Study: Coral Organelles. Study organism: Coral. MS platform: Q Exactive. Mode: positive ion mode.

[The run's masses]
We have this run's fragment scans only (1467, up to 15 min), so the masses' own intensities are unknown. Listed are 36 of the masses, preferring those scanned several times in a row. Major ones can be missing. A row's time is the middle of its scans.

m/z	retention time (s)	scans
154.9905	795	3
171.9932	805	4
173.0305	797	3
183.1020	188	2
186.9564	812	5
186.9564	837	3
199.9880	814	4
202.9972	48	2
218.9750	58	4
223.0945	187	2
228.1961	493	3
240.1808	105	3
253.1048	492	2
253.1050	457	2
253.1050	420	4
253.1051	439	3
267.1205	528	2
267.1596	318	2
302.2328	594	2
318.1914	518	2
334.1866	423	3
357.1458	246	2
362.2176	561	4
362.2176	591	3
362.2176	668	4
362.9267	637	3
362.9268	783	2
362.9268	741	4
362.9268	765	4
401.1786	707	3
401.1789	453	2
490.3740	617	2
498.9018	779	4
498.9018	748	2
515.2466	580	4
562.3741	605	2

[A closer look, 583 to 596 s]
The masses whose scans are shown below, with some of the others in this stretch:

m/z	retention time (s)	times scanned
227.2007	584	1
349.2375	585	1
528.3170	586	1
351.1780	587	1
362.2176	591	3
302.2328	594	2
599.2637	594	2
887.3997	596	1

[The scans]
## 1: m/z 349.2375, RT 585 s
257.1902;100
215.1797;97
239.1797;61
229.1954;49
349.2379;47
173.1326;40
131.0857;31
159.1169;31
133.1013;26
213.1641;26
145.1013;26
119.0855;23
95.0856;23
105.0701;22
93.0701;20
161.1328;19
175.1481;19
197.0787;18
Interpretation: The ion is C21H33O4+. Confidence 1.00.
Fragment ions:
- m/z 93.0701 C7H9+
- m/z 95.0856 C7H11+
- m/z 105.0701 C8H9+
- m/z 119.0855 C9H11+
- m/z 131.0857 C10H11+
- m/z 133.1013 C10H13+
- m/z 145.1013 C11H13+
- m/z 159.1169 C12H15+
- m/z 161.1328 C12H17+
- m/z 173.1326 C13H17+
- m/z 175.1481 C13H19+
- m/z 213.1641 C16H21+
- m/z 215.1797 C16H23+
- m/z 229.1954 C17H25+
- m/z 239.1797 C18H23+
- m/z 257.1902 C18H25O+
- m/z 349.2379 C21H33O4+ precursor

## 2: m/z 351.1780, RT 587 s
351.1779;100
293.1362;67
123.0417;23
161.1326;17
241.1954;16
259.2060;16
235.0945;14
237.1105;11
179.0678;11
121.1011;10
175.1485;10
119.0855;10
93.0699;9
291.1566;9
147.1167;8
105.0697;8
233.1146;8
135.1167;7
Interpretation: Ion C17H28NaO6+, likely [M+Na]+ of C17H28O6; structure open. Confidence 0.92.
Fragment ions:
- m/z 93.0699 C7H9+
- m/z 105.0697 C8H9+
- m/z 119.0855 C9H11+
- m/z 121.1011 C9H13+
- m/z 135.1167 C10H15+
- m/z 147.1167 C11H15+
- m/z 161.1326 C12H17+
- m/z 175.1485 C13H19+
- m/z 179.0678 C8H12NaO3+
- m/z 233.1146 C12H18NaO3+
- m/z 235.0945 C11H16NaO4+
- m/z 237.1105 C11H18NaO4+
- m/z 291.1566 C15H24NaO4+
- m/z 293.1362 C14H22NaO5+
- m/z 351.1779 C17H28NaO6+ precursor

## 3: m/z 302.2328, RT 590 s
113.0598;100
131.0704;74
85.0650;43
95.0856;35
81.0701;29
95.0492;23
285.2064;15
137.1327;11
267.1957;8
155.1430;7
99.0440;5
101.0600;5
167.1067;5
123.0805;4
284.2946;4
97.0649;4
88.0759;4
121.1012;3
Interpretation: The ion is C16H32NO4+. Confidence 1.00.
Fragment ions:
- m/z 81.0701 C6H9+
- m/z 85.0650 C5H9O+
- m/z 95.0492 C6H7O+
- m/z 95.0856 C7H11+
- m/z 97.0649 C6H9O+
- m/z 99.0440 C5H7O2+
- m/z 101.0600 C5H9O2+
- m/z 113.0598 C6H9O2+
- m/z 131.0704 C6H11O3+
- m/z 137.1327 C10H17+
- m/z 155.1430 C10H19O+
- m/z 267.1957 C16H27O3+
- m/z 285.2064 C16H29O4+

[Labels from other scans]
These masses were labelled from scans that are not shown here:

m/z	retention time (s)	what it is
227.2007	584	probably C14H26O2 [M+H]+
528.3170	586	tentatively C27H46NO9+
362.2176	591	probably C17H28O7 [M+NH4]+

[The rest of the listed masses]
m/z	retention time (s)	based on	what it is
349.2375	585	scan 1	C21H33O4+
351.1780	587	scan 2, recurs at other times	probably C17H28O6 [M+Na]+ (perhaps background, or a peak's tail)
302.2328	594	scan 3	C16H32NO4+
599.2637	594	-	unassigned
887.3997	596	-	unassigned